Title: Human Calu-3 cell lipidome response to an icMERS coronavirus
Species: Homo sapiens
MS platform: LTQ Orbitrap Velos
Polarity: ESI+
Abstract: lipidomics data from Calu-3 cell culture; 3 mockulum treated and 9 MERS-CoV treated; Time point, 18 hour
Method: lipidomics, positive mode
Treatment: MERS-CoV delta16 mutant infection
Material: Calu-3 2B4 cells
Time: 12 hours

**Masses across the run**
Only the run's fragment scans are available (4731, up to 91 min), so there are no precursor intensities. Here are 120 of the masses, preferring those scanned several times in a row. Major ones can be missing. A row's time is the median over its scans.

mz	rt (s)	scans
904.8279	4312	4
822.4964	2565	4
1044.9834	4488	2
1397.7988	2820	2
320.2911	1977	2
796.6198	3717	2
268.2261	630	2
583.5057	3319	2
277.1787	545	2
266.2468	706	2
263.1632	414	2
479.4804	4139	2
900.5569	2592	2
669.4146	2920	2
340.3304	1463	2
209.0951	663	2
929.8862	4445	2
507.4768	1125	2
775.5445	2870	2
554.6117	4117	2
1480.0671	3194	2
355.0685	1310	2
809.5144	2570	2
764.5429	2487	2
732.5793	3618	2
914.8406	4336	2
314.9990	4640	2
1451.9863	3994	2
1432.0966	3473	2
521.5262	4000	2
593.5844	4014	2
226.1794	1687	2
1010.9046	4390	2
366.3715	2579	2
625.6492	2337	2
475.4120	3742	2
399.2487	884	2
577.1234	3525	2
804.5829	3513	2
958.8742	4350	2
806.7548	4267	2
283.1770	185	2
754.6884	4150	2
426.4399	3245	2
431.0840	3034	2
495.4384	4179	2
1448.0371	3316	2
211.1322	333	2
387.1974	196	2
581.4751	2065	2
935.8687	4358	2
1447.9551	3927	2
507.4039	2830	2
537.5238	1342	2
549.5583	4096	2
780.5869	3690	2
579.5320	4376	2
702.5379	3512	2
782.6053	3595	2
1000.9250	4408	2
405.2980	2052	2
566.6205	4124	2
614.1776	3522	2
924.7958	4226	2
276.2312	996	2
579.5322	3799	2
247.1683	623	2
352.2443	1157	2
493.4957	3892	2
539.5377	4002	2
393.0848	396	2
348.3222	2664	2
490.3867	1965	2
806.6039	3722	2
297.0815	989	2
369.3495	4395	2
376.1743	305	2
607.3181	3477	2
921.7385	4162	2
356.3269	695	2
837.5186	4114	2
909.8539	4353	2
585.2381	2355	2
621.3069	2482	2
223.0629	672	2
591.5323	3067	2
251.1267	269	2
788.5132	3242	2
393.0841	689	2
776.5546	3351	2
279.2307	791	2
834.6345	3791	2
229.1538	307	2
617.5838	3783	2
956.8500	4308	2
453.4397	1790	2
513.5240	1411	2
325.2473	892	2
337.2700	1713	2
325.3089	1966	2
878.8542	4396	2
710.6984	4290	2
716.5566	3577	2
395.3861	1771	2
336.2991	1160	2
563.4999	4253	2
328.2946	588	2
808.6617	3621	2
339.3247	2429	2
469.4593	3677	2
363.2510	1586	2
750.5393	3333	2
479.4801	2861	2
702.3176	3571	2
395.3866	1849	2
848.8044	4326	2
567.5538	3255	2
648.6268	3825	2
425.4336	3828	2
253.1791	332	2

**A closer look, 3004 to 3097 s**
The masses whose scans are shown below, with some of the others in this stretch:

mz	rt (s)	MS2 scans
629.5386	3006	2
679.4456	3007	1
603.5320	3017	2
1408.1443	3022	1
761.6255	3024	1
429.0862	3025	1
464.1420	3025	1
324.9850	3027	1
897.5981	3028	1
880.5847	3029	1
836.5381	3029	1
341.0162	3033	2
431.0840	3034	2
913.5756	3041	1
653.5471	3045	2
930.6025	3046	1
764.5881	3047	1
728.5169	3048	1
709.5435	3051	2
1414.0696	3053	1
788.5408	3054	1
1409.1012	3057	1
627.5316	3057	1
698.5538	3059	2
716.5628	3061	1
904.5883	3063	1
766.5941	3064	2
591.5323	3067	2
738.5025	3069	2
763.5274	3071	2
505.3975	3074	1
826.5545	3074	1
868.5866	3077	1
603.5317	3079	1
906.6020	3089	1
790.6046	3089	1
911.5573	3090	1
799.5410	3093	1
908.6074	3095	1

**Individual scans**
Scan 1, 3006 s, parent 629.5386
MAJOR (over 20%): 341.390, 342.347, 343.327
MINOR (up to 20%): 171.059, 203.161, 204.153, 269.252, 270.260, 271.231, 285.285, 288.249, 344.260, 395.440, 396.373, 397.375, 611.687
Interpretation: Tentative composition C41H71O4+. What was isolated is the M+2 isotope of that ion.

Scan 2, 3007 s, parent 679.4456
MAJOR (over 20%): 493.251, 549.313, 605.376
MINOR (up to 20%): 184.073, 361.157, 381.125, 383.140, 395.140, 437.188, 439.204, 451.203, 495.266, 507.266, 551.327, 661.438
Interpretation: Ranked ion formulas (unconfirmed): C42H64O5P+ 0.44; C32H63N4O11+ 0.12.

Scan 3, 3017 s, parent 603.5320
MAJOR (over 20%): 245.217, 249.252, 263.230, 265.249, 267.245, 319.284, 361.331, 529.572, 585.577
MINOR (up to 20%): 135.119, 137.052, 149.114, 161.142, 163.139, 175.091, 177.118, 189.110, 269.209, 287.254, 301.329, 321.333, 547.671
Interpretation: Tentative composition C39H71O4+.

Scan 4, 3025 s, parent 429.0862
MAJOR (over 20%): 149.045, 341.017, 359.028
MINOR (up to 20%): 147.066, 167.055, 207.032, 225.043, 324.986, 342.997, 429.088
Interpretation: Reads as siloxane background ion. (p = 0.95)

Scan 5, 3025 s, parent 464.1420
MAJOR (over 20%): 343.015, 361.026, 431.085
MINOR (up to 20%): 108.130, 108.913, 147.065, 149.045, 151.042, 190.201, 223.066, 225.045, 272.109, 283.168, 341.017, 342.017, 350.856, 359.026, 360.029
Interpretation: By mass alone: 149.045 C5H9O5+, 147.065 C6H11O4+.

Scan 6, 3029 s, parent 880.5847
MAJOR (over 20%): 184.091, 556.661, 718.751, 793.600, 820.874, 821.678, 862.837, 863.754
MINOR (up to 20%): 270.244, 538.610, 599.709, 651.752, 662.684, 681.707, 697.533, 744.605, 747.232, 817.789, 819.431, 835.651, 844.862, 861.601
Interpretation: Tentative composition C45H87NO13P+. This scan alone may not settle the call. Some main peaks are unassigned, so the spectrum may be mixed.

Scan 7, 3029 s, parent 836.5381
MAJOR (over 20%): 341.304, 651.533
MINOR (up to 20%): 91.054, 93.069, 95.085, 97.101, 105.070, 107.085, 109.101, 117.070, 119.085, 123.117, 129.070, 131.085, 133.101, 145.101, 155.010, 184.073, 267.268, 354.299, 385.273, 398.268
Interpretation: PS 40:6, C46H78NO10P, [M+H]+; phosphatidylserine by its class-specific fragments.
Peaks: 91.054 = C7H7+; 93.069 = C7H9+; 95.085 = C7H11+; 97.101 = C7H13+; 105.070 = C8H9+; 109.101 = C8H13+; 117.070 = C9H9+; 119.085 = C9H11+; 123.117 = C9H15+; 131.085 = C10H11+; 133.101 = C10H13+; 145.101 = C11H13+; 267.268 = C18H35O+; 341.304 = C21H41O3+; 354.299 = C21H40NO3+; 385.273 = C25H37O3+

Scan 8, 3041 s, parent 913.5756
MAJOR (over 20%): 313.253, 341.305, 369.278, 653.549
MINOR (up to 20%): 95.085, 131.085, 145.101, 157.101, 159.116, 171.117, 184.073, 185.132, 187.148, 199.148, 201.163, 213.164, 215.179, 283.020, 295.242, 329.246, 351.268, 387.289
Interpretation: C49H86O13P+; most likely C49H85O13P as [M+H]+. No structure assigned. (p = 0.99). Class: Glycerophospholipids.
Peaks: 95.085 = C7H11+; 131.085 = C10H11+; 145.101 = C11H13+; 157.101 = C12H13+; 159.116 = C12H15+; 171.117 = C13H15+; 185.132 = C14H17+; 199.148 = C15H19+; 201.163 = C15H21+; 213.164 = C16H21+; 215.179 = C16H23+; 295.242 = C22H31+; 313.253 = C22H33O+; 329.246 = C22H33O2+; 341.305 = C21H41O3+; 351.268 = C25H35O+; 369.278 = C25H37O2+; 387.289 = C25H39O3+

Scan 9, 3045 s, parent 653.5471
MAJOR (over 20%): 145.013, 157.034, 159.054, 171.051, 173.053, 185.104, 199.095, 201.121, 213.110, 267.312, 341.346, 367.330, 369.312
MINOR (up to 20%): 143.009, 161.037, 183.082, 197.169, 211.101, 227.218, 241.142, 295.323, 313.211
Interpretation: Composition C43H73O4+; not identified further. This scan alone may not settle the call. Some main peaks are unassigned, so the spectrum may be mixed.

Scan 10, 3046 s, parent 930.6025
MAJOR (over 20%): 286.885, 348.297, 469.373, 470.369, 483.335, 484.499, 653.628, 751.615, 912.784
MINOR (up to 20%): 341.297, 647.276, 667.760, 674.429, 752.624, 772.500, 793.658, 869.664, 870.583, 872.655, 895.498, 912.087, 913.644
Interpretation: Tentative composition C49H89NO13P+.

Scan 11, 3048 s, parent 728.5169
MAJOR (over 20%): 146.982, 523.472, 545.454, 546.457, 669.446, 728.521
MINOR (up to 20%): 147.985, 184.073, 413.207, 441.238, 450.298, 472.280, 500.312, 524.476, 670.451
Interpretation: C38H76NNaO8P+; most likely C38H76NO8P as [M+Na]+. No structure assigned. (p = 0.88). Class: Glycerophospholipids.
Peaks: 146.982 = C2H5NaO4P+; 523.472 = C33H63O4+; 669.446 = C35H67NaO8P+; 728.521 = precursor

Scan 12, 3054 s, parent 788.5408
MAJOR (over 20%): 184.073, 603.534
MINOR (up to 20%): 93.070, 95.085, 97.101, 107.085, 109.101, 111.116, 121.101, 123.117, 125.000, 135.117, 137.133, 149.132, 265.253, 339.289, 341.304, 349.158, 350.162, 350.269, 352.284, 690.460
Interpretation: C42H79NO10P+; most likely C42H78NO10P as [M+H]+. No structure assigned. (p = 0.95). Class: Glycerophospholipids.
Peaks: 93.070 = C7H9+; 95.085 = C7H11+; 97.101 = C7H13+; 109.101 = C8H13+; 121.101 = C9H13+; 123.117 = C9H15+; 125.000 = C2H6O4P+; 135.117 = C10H15+; 184.073 = C5H15NO4P+; 265.253 = C18H33O+; 339.289 = C21H39O3+; 349.158 = C26H21O+; 352.284 = C21H38NO3+; 603.534 = C39H71O4+; 690.460 = C40H67O7P+•

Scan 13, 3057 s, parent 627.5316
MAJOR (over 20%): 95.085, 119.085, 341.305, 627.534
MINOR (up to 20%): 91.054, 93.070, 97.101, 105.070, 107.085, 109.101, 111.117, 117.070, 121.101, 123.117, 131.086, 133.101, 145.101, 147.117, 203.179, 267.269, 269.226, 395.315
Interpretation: Tentative composition C41H71O4+.
Peaks: 91.054 = C7H7+; 93.070 = C7H9+; 95.085 = C7H11+; 97.101 = C7H13+; 105.070 = C8H9+; 107.085 = C8H11+; 109.101 = C8H13+; 111.117 = C8H15+; 117.070 = C9H9+; 119.085 = C9H11+; 121.101 = C9H13+; 123.117 = C9H15+; 131.086 = C10H11+; 133.101 = C10H13+; 145.101 = C11H13+; 147.117 = C11H15+; 203.179 = C15H23+; 267.269 = C18H35O+; 269.226 = C20H29+; 341.305 = C21H41O3+; 395.315 = C24H43O4+; 627.534 = precursor

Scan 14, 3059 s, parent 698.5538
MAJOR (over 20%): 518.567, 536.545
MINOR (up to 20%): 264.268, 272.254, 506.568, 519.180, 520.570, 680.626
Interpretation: Tentative composition C40H76NO8+. (p = 0.72).
Peaks: 264.268 = C18H34N+; 518.567 = C36H72N+

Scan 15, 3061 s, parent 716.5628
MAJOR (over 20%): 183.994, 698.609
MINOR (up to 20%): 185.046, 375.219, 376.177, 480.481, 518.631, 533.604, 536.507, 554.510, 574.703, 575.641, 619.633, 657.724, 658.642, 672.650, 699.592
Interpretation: Tentative composition C40H78NO9+. This scan alone may not settle the call. Some main peaks are unassigned, so the spectrum may be mixed.

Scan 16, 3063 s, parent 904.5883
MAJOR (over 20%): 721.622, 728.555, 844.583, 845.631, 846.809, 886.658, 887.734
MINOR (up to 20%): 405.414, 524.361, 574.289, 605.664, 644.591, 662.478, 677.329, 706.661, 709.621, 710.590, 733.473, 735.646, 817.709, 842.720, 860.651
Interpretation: Tentative composition C47H87NO13P+.

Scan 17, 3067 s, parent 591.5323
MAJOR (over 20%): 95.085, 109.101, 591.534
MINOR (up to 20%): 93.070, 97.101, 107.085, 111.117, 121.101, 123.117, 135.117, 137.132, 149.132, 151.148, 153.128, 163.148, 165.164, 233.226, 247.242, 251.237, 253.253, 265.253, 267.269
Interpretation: Composition C38H71O4+; not identified further. (p = 1.00). Class: Glycerolipids.
Peaks: 93.070 = C7H9+; 95.085 = C7H11+; 97.101 = C7H13+; 107.085 = C8H11+; 109.101 = C8H13+; 111.117 = C8H15+; 121.101 = C9H13+; 123.117 = C9H15+; 135.117 = C10H15+; 137.132 = C10H17+; 149.132 = C11H17+; 151.148 = C11H19+; 153.128 = C10H17O+; 163.148 = C12H19+; 165.164 = C12H21+; 233.226 = C17H29+; 247.242 = C18H31+; 251.237 = C17H31O+; 253.253 = C17H33O+; 265.253 = C18H33O+; 267.269 = C18H35O+; 591.534 = precursor

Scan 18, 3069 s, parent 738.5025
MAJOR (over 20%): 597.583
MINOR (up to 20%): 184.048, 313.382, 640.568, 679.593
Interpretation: Composition C41H73NO8P+; not identified further. This scan alone may not settle the call. Some main peaks are unassigned, so the spectrum may be mixed.

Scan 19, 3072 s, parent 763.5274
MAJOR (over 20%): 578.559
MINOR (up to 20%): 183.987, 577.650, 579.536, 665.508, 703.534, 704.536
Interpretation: Tentative composition C44H76O8P+. Another ion of the same compound would help confirm this.

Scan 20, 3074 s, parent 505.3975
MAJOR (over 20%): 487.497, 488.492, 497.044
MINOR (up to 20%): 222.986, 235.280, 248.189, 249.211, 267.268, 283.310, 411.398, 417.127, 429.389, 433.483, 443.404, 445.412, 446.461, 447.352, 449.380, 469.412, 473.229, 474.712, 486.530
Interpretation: Composition C30H53N2O4+; not identified further. This scan alone may not settle the call.

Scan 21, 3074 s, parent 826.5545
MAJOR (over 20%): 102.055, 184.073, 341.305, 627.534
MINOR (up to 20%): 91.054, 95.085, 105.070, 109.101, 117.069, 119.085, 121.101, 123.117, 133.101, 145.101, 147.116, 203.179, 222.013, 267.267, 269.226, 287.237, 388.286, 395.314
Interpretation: C45H81NO10P+; most likely C45H80NO10P as [M+H]+. No structure assigned. (p = 0.97). Class: Glycerophospholipids.
Peaks: 91.054 = C7H7+; 95.085 = C7H11+; 102.055 = C4H8NO2+; 105.070 = C8H9+; 109.101 = C8H13+; 117.069 = C9H9+; 119.085 = C9H11+; 121.101 = C9H13+; 123.117 = C9H15+; 133.101 = C10H13+; 145.101 = C11H13+; 147.116 = C11H15+; 184.073 = C5H15NO4P+; 203.179 = C15H23+; 269.226 = C20H29+; 287.237 = C20H31O+; 341.305 = C21H41O3+; 388.286 = C24H38NO3+; 395.314 = C24H43O4+; 627.534 = C41H71O4+
Chance of each structure for C45H80NO10P [M+H]+: 0.24 CCCCCC=CCC=CCC=CCC=CCCCC(=O)OC(COC(=O)CCCCCCCCCCCCCCCCC)COP(=O)(O)OCCNCC(=O)O; 0.76 something else

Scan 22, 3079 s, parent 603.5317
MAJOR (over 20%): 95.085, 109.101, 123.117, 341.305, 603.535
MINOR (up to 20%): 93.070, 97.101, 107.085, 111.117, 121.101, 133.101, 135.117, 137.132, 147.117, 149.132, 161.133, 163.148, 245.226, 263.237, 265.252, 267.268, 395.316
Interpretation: C39H71O4+; most likely C39H72O5 as [M+H-H2O]+. No structure assigned. (p = 0.90). Class: Glycerolipids.
Peaks: 93.070 = C7H9+; 95.085 = C7H11+; 97.101 = C7H13+; 107.085 = C8H11+; 109.101 = C8H13+; 111.117 = C8H15+; 121.101 = C9H13+; 123.117 = C9H15+; 133.101 = C10H13+; 135.117 = C10H15+; 137.132 = C10H17+; 147.117 = C11H15+; 149.132 = C11H17+; 161.133 = C12H17+; 163.148 = C12H19+; 245.226 = C18H29+; 263.237 = C18H31O+; 265.252 = C18H33O+; 267.268 = C18H35O+; 341.305 = C21H41O3+; 395.316 = C24H43O4+; 603.535 = precursor

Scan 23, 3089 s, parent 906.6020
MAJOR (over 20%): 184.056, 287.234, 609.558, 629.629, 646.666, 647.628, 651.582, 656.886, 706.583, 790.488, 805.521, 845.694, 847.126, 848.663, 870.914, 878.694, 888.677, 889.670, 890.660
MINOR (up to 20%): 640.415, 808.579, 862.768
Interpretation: Tentative composition C47H89NO13P+.

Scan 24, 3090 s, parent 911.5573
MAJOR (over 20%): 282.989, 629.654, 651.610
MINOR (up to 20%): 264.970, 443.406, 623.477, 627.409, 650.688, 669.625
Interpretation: Composition C47H85NaO13P+; not identified further. This scan alone may not settle the call.

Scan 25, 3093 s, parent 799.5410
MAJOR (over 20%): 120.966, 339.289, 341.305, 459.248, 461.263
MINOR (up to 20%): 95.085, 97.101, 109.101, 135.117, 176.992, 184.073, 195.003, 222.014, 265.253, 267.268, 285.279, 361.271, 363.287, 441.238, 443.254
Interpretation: Tentative composition C42H81NaO10P+.
Peaks: 195.003 = C3H9NaO6P+; 339.289 = C21H39O3+; 341.305 = C21H41O3+; 361.271 = C21H38NaO3+; 363.287 = C21H40NaO3+; 459.248 = C21H41NaO7P+; 461.263 = C21H43NaO7P+

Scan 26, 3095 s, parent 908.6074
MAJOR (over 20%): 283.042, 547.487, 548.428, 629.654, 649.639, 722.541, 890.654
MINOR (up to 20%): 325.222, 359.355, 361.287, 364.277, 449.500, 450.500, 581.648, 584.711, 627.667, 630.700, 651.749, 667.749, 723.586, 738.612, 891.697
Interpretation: Tentative composition C47H89NO13P+. What was isolated is the M+2 isotope of that ion. (p = 0.64)

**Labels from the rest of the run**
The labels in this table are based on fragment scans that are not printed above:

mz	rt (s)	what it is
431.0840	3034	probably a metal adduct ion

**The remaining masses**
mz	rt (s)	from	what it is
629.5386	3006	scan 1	perhaps an isotope peak of C41H71O4+
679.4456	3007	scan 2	unknown
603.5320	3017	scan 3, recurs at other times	tentatively C39H71O4+ (perhaps background, or a peak's tail)
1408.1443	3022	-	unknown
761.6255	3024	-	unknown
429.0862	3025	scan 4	probably a siloxane background ion
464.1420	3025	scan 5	unknown
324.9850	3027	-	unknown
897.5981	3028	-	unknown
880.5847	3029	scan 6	tentatively C45H87NO13P+ (the spectrum may be mixed)
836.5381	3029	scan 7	PS 40:6, C46H78NO10P [M+H]+
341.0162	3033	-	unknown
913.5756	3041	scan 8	probably C49H85O13P [M+H]+
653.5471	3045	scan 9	probably C43H73O4+ (the spectrum may be mixed)
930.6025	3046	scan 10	tentatively C49H89NO13P+
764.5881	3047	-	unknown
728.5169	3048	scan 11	probably C38H76NO8P [M+Na]+
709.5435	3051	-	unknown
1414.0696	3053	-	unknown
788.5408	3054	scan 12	probably C42H78NO10P [M+H]+
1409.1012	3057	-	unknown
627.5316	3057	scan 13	tentatively C41H71O4+
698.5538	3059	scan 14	tentatively C40H76NO8+
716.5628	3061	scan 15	tentatively C40H78NO9+ (the spectrum may be mixed)
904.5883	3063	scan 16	tentatively C47H87NO13P+
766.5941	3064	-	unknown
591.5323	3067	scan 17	C38H71O4+
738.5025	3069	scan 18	probably C41H73NO8P+ (the spectrum may be mixed)
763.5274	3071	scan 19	tentatively C44H76O8P+
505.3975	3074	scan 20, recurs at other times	probably C30H53N2O4+ (perhaps background, or a peak's tail)
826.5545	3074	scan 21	probably C45H80NO10P [M+H]+
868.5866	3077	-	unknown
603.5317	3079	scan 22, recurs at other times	probably C39H72O5 [M+H-H2O]+ (perhaps background, or a peak's tail)
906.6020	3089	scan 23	tentatively C47H89NO13P+
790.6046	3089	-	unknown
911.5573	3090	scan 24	probably C47H85NaO13P+
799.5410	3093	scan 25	tentatively C42H81NaO10P+
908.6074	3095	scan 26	perhaps an isotope peak of C47H89NO13P+